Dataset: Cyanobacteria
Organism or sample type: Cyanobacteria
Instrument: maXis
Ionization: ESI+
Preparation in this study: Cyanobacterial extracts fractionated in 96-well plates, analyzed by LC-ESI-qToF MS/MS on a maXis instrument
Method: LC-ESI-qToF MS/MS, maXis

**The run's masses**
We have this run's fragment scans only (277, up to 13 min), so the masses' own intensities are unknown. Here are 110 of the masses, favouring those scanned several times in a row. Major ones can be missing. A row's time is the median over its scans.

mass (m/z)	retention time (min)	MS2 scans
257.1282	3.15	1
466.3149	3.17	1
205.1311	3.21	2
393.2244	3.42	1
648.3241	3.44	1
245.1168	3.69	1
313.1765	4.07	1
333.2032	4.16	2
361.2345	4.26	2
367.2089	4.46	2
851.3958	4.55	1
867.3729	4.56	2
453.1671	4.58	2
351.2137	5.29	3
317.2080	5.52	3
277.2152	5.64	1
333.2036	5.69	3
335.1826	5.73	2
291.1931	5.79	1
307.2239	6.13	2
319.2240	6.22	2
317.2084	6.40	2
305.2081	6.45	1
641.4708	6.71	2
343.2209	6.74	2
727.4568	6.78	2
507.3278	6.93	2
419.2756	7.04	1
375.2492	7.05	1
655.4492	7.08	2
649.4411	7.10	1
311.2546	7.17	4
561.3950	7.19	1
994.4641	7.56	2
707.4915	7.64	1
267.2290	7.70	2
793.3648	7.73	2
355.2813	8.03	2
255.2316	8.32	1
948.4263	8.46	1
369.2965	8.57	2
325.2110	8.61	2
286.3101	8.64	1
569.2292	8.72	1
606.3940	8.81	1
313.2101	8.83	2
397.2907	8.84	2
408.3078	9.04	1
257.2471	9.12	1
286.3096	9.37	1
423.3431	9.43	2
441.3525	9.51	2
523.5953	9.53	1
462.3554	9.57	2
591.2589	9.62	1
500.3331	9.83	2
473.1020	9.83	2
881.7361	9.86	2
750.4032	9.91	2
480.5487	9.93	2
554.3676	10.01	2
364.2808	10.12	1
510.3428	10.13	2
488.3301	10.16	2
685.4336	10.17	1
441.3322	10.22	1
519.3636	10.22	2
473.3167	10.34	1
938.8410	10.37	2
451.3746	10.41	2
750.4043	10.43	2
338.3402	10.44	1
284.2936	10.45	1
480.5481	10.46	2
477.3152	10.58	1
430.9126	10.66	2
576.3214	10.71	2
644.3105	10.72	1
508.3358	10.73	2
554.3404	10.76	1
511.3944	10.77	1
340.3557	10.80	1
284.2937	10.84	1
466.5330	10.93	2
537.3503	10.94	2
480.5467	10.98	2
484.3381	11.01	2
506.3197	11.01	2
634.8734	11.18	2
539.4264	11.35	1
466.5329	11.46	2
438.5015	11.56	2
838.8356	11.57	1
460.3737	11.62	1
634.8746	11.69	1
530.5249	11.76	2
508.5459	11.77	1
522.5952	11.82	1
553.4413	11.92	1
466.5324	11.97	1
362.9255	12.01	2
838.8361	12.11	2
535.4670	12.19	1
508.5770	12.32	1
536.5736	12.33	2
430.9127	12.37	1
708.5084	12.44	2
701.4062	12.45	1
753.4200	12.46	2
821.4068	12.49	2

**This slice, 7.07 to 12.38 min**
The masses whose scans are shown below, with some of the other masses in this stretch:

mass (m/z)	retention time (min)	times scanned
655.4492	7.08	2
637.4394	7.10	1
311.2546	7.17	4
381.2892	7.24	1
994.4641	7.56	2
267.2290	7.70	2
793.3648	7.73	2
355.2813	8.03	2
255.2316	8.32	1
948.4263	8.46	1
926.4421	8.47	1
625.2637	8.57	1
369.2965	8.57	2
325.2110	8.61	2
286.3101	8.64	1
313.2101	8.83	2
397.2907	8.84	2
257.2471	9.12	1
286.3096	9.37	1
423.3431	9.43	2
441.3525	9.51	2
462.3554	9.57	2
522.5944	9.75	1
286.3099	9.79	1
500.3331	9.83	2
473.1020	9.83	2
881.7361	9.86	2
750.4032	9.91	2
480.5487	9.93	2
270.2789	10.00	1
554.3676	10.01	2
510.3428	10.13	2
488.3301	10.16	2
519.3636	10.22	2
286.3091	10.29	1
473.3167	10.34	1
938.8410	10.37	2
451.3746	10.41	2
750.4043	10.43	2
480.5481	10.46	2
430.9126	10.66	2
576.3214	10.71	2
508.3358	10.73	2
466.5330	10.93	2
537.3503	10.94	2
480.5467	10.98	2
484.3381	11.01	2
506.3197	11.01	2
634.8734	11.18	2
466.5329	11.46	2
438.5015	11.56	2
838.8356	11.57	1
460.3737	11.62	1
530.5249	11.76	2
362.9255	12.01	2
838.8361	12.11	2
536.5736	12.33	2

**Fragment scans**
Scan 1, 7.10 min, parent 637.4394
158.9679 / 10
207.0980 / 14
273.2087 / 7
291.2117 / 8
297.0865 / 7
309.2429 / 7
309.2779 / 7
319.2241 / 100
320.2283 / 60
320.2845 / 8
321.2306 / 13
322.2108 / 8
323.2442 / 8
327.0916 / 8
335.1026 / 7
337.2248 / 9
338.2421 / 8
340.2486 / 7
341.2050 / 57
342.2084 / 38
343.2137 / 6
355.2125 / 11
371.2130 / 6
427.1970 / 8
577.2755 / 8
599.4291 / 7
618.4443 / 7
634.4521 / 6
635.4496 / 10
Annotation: Best ion formula, uncertain: C33H66O9P+. A better scan would help confirm this.
Annotated peaks: m/z 599.4291 C30H64O9P+; m/z 323.2442 C16H35O6+; m/z 319.2241 C20H31O3+; m/z 309.2779 C20H37O2+; m/z 309.2429 C19H33O3+; m/z 297.0865 C14H18O5P+; m/z 291.2117 C22H27+; m/z 273.2087 C15H29O4+; m/z 158.9679 CH4O7P+

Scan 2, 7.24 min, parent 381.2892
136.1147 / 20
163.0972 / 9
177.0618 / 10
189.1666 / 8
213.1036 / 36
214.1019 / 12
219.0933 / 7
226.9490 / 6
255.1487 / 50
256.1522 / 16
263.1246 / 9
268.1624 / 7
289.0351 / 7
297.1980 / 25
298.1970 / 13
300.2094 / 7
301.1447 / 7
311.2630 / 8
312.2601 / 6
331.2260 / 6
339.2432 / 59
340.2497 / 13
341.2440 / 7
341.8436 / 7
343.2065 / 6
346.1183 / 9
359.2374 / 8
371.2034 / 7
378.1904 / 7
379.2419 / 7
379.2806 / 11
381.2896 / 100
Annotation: Best ion formula, uncertain: C25H37N2O+.
Annotated peaks: m/z 381.2896 C25H37N2O+ precursor; m/z 339.2432 C22H31N2O+; m/z 297.1980 C19H25N2O+; m/z 255.1487 C16H19N2O+; m/z 213.1036 C13H13N2O+

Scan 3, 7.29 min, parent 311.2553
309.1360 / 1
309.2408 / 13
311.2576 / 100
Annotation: Best ion formula, uncertain: C14H35N2O5+. Another ion of the same compound would help confirm this.

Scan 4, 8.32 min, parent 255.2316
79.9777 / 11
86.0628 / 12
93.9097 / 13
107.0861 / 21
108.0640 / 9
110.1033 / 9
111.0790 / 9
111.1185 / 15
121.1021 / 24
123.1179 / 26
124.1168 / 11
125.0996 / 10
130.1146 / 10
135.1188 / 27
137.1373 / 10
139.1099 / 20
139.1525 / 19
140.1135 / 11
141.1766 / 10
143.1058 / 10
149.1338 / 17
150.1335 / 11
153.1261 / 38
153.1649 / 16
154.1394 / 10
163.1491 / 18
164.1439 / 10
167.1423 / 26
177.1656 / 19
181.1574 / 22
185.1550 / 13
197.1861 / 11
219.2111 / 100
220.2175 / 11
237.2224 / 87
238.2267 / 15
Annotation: The ion is C16H31O2+.
Annotated peaks: m/z 237.2224 C16H29O+; m/z 219.2111 C16H27+; m/z 185.1550 C11H21O2+; m/z 181.1574 C12H21O+; m/z 177.1656 C13H21+; m/z 167.1423 C11H19O+; m/z 153.1649 C11H21+; m/z 153.1261 C10H17O+; m/z 143.1058 C8H15O2+; m/z 139.1099 C9H15O+; m/z 123.1179 C9H15+; m/z 121.1021 C9H13+; m/z 111.1185 C8H15+; m/z 111.0790 C7H11O+; m/z 107.0861 C8H11+

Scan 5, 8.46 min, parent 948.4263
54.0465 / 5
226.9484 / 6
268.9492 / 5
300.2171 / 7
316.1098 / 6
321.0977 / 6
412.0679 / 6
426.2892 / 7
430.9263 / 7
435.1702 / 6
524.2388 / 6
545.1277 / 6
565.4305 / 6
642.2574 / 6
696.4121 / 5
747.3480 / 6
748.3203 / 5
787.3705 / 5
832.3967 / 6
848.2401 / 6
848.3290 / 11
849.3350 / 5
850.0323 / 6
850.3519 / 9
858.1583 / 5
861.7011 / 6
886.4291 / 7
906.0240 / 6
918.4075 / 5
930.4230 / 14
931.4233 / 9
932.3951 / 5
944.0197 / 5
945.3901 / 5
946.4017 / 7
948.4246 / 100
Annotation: [M+Na]+ of C44H71N5O10S3, probably Hoiamide A, CCCC(C)C(O)C(C)C1OC(=O)C(C(C)O)NC(=O)C(C(C)C)OC(=O)C(C)C(O)C(C(C)CC)NC(=O)C2(C)CSC(=N2)C2(C)CSC(=N2)c2csc(n2)CC(OC)C1C. Another ion of the same compound would help confirm this.
Annotated peaks: m/z 948.4246 C44H71N5NaO10S3+ precursor; m/z 932.3951 C43H67N5NaO10S3+; m/z 930.4230 C44H69N5NaO9S3+

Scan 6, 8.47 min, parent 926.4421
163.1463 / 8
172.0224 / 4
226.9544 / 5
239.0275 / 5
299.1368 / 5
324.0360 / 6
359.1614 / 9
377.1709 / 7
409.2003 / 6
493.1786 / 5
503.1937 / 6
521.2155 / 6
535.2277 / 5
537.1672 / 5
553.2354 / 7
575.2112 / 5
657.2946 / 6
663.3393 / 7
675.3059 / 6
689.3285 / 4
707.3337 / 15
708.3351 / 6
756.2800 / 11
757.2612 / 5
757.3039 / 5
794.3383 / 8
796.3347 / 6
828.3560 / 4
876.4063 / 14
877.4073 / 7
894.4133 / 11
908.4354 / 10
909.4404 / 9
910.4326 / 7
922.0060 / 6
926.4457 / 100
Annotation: Appears at about the same time as scan 5, and the two masses fit one molecule, C44H71N5O10S3, as [M+Na]+ there and [M+H]+ here. [M+H]+ of C44H71N5O10S3, probably Hoiamide A, CCCC(C)C(O)C(C)C1OC(=O)C(C(C)O)NC(=O)C(C(C)C)OC(=O)C(C)C(O)C(C(C)CC)NC(=O)C2(C)CSC(=N2)C2(C)CSC(=N2)c2csc(n2)CC(OC)C1C.
Chance of each structure for C44H71N5O10S3 [M+H]+: Hoiamide A, CCCC(C)C(O)C(C)C1OC(=O)C(C(C)O)NC(=O)C(C(C)C)OC(=O)C(C)C(O)C(C(C)CC)NC(=O)C2(C)CSC(=N2)C2(C)CSC(=N2)c2csc(n2)CC(OC)C1C, p=76%; other, p=24%
Annotated peaks: m/z 926.4457 C44H72N5O10S3+ precursor; m/z 908.4354 C44H70N5O9S3+; m/z 894.4133 C43H68N5O9S3+; m/z 876.4063 C43H66N5O8S3+; m/z 757.2612 C33H49N4O10S3+; m/z 756.2800 C33H50N5O9S3+; m/z 163.1463 C12H19+

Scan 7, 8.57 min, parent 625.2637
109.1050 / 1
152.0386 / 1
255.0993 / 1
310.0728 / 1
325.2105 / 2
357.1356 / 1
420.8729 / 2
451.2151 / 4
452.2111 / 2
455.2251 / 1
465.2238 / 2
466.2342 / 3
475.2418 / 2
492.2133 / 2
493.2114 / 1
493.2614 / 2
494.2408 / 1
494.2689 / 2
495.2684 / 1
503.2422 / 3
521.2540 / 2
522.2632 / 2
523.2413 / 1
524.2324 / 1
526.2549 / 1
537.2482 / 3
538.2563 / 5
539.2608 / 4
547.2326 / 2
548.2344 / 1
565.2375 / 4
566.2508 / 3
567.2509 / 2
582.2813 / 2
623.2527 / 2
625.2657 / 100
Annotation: Best ion formula, uncertain: C32H42NaO11+.
Annotated peaks: m/z 625.2657 C32H42NaO11+ precursor; m/z 567.2509 C30H40NaO9+; m/z 565.2375 C30H38NaO9+; m/z 539.2608 C29H40NaO8+; m/z 493.2114 C25H33O10+; m/z 475.2418 C28H36NaO5+; m/z 325.2105 C20H30NaO2+

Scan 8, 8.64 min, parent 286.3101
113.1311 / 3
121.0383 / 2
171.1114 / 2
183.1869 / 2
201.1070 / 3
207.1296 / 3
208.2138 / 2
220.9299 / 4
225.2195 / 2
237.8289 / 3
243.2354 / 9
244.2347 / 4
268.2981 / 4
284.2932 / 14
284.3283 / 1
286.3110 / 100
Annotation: Best ion formula, uncertain: C18H40NO+.

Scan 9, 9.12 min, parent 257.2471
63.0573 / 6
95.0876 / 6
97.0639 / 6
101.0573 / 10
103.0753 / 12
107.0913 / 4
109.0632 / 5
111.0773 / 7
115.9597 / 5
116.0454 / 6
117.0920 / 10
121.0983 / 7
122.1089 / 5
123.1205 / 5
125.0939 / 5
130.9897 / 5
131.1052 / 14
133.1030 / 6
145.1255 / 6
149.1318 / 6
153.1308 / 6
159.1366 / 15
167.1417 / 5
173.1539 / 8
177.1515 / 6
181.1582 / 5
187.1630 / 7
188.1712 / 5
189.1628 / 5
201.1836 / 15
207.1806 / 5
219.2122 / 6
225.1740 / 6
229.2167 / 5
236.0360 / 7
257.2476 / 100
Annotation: The ion is C16H33O2+.

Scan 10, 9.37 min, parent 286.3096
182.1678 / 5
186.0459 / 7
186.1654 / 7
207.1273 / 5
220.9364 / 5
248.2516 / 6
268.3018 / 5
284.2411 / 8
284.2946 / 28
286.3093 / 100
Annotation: The ion is C18H40NO+. A better scan would help confirm this.

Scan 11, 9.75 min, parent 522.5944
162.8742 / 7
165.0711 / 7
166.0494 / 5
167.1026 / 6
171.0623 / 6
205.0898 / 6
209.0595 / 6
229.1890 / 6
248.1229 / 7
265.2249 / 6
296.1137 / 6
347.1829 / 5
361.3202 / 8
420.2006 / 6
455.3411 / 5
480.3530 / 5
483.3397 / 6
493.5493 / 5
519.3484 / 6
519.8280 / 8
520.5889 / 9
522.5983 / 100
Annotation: Best ion formula, uncertain: C36H76N+. A better scan would help confirm this.

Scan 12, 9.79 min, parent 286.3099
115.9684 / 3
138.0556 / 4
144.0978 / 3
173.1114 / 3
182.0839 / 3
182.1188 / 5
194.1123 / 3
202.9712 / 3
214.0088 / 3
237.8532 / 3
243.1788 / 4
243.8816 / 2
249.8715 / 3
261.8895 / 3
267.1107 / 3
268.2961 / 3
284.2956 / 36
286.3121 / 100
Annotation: Best ion formula, uncertain: C18H40NO+.

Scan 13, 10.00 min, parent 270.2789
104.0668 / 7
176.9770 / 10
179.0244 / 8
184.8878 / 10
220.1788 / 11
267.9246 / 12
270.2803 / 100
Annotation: Best ion formula, uncertain: C17H36NO+. A better scan would help confirm this.

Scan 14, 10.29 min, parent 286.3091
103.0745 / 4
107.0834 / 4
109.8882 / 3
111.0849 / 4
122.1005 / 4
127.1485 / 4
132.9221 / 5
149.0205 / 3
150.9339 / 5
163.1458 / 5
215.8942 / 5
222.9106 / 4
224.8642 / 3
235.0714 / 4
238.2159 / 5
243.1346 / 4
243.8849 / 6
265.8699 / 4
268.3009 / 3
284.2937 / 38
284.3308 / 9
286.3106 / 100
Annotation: The ion is C18H40NO+. A better scan would help confirm this.

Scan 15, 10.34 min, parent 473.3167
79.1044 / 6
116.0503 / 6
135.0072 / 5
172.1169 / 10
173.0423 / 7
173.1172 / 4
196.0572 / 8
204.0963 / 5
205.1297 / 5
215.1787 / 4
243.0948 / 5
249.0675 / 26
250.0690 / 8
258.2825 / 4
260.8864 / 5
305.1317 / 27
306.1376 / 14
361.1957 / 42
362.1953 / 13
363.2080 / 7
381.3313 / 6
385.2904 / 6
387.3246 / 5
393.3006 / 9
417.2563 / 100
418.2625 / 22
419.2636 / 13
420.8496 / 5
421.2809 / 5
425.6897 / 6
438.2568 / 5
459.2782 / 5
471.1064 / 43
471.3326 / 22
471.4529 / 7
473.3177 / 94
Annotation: Likely formula C29H45O3P ([M+H]+, ion C29H46O3P+). A better scan would help confirm this.
Chance of each structure for C29H45O3P [M+H]+: CC(C)(C)c1ccc(OP(C)(=O)Oc2ccc(C(C)(C)C)cc2C(C)(C)C)c(C(C)(C)C)c1, p=18%; bis(2,4-ditert-butylphenyl) methyl phosphite, COP(Oc1ccc(C(C)(C)C)cc1C(C)(C)C)Oc1ccc(C(C)(C)C)cc1C(C)(C)C, p=10%; Cc1cc(C(C)(C)C)c(OP(O)Oc2ccc(C(C)(C)C)cc2C(C)(C)C)c(C(C)(C)C)c1, p=8%; other, p=64%
Annotated peaks: m/z 473.3177 C29H46O3P+ precursor; m/z 417.2563 C25H38O3P+; m/z 363.2080 C21H32O3P+; m/z 361.1957 C21H30O3P+; m/z 305.1317 C17H22O3P+; m/z 215.1787 C16H23+

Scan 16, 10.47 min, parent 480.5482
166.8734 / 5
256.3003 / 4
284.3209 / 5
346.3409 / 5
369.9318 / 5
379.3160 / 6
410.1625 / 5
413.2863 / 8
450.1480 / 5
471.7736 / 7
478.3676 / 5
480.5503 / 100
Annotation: Best ion formula, uncertain: C33H70N+. A better scan would help confirm this.

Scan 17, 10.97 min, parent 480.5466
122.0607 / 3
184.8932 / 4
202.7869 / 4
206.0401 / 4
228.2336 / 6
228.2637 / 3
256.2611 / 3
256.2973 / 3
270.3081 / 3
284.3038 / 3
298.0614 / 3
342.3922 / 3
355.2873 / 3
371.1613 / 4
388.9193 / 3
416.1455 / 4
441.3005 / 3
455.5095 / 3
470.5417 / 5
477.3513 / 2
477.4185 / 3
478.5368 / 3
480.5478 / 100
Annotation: Best ion formula, uncertain: C33H70N+. A better scan would help confirm this.

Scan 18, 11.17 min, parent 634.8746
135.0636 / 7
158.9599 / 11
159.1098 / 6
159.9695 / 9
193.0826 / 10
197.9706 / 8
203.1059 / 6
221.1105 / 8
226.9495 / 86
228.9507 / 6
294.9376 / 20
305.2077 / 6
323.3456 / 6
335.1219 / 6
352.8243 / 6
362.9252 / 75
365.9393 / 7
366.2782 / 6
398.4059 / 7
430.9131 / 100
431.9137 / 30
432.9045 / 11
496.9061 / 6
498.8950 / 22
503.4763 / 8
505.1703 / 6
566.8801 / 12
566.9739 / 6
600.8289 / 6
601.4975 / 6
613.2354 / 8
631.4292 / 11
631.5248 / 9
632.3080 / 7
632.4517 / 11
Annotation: Likely salt cluster ion.

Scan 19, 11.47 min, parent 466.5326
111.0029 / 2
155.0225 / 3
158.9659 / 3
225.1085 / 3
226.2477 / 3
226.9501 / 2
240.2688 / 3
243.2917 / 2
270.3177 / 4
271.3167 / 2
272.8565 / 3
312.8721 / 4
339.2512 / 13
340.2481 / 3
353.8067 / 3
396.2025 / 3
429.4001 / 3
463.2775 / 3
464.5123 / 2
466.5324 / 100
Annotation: Best ion formula, uncertain: C32H68N+. A better scan would help confirm this.

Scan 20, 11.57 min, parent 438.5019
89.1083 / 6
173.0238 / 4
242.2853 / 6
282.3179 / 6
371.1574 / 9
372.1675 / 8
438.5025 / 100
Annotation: Best ion formula, uncertain: C30H64N+.

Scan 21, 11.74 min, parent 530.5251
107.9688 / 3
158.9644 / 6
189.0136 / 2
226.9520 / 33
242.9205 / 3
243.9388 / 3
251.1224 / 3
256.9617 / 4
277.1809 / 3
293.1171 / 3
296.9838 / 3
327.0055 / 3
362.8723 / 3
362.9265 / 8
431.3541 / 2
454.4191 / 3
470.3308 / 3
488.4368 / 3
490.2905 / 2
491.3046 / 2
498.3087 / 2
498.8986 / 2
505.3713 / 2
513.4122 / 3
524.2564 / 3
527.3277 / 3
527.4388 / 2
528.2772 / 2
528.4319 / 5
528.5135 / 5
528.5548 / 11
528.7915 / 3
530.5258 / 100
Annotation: Best ion formula, uncertain: C34H69NNaO+. Another ion of the same compound would help confirm this.

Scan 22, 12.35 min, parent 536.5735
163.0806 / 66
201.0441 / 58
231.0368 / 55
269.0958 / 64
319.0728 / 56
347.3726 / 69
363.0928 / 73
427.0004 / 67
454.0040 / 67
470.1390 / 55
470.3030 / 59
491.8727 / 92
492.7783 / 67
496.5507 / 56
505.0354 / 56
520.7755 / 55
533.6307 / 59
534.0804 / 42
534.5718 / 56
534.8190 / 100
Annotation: Best ion formula, uncertain: C36H74NO+. A better scan would help confirm this.

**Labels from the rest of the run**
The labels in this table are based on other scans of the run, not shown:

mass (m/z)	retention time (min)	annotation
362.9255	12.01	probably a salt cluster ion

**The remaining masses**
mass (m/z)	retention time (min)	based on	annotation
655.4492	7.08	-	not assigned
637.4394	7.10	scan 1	tentatively C33H66O9P+
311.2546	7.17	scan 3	tentatively C14H35N2O5+
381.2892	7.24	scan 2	tentatively C25H37N2O+
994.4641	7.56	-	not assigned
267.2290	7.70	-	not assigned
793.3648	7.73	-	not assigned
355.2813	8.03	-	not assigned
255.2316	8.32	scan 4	C16H31O2+
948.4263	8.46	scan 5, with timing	probably [M+Na]+ of the molecule that gives 926.4421 (likely Hoiamide A)
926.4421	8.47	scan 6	likely Hoiamide A, C44H71N5O10S3 [M+H]+
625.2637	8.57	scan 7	tentatively C32H42NaO11+
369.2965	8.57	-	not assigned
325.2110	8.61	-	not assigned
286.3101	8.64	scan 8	tentatively C18H40NO+
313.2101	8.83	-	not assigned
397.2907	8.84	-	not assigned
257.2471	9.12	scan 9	probably C16H33O2+
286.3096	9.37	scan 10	probably C18H40NO+
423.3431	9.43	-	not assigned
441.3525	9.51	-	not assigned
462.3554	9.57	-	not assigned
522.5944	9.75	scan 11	tentatively C36H76N+
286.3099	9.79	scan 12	tentatively C18H40NO+
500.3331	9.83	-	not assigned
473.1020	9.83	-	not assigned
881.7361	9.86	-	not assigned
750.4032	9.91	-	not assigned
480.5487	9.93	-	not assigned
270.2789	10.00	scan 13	tentatively C17H36NO+
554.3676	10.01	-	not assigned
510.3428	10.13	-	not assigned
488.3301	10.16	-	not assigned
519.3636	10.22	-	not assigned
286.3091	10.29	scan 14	probably C18H40NO+
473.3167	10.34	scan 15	probably C29H45O3P [M+H]+
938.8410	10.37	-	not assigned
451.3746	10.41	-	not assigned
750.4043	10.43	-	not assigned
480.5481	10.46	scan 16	tentatively C33H70N+
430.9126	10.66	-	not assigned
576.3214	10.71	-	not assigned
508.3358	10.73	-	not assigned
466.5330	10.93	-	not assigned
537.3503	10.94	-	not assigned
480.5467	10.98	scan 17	tentatively C33H70N+
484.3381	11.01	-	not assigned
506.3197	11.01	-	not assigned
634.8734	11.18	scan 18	probably a salt cluster ion
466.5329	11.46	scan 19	tentatively C32H68N+
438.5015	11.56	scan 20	tentatively C30H64N+
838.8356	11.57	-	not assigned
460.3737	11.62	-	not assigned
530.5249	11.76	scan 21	tentatively C34H69NNaO+
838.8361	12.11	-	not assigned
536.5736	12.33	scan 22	tentatively C36H74NO+

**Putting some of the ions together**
- At 8.47 min, 2 masses probably come from one molecule, likely Hoiamide A (C44H71N5O10S3): 926.4421 [M+H]+ and 948.4263 [M+Na]+.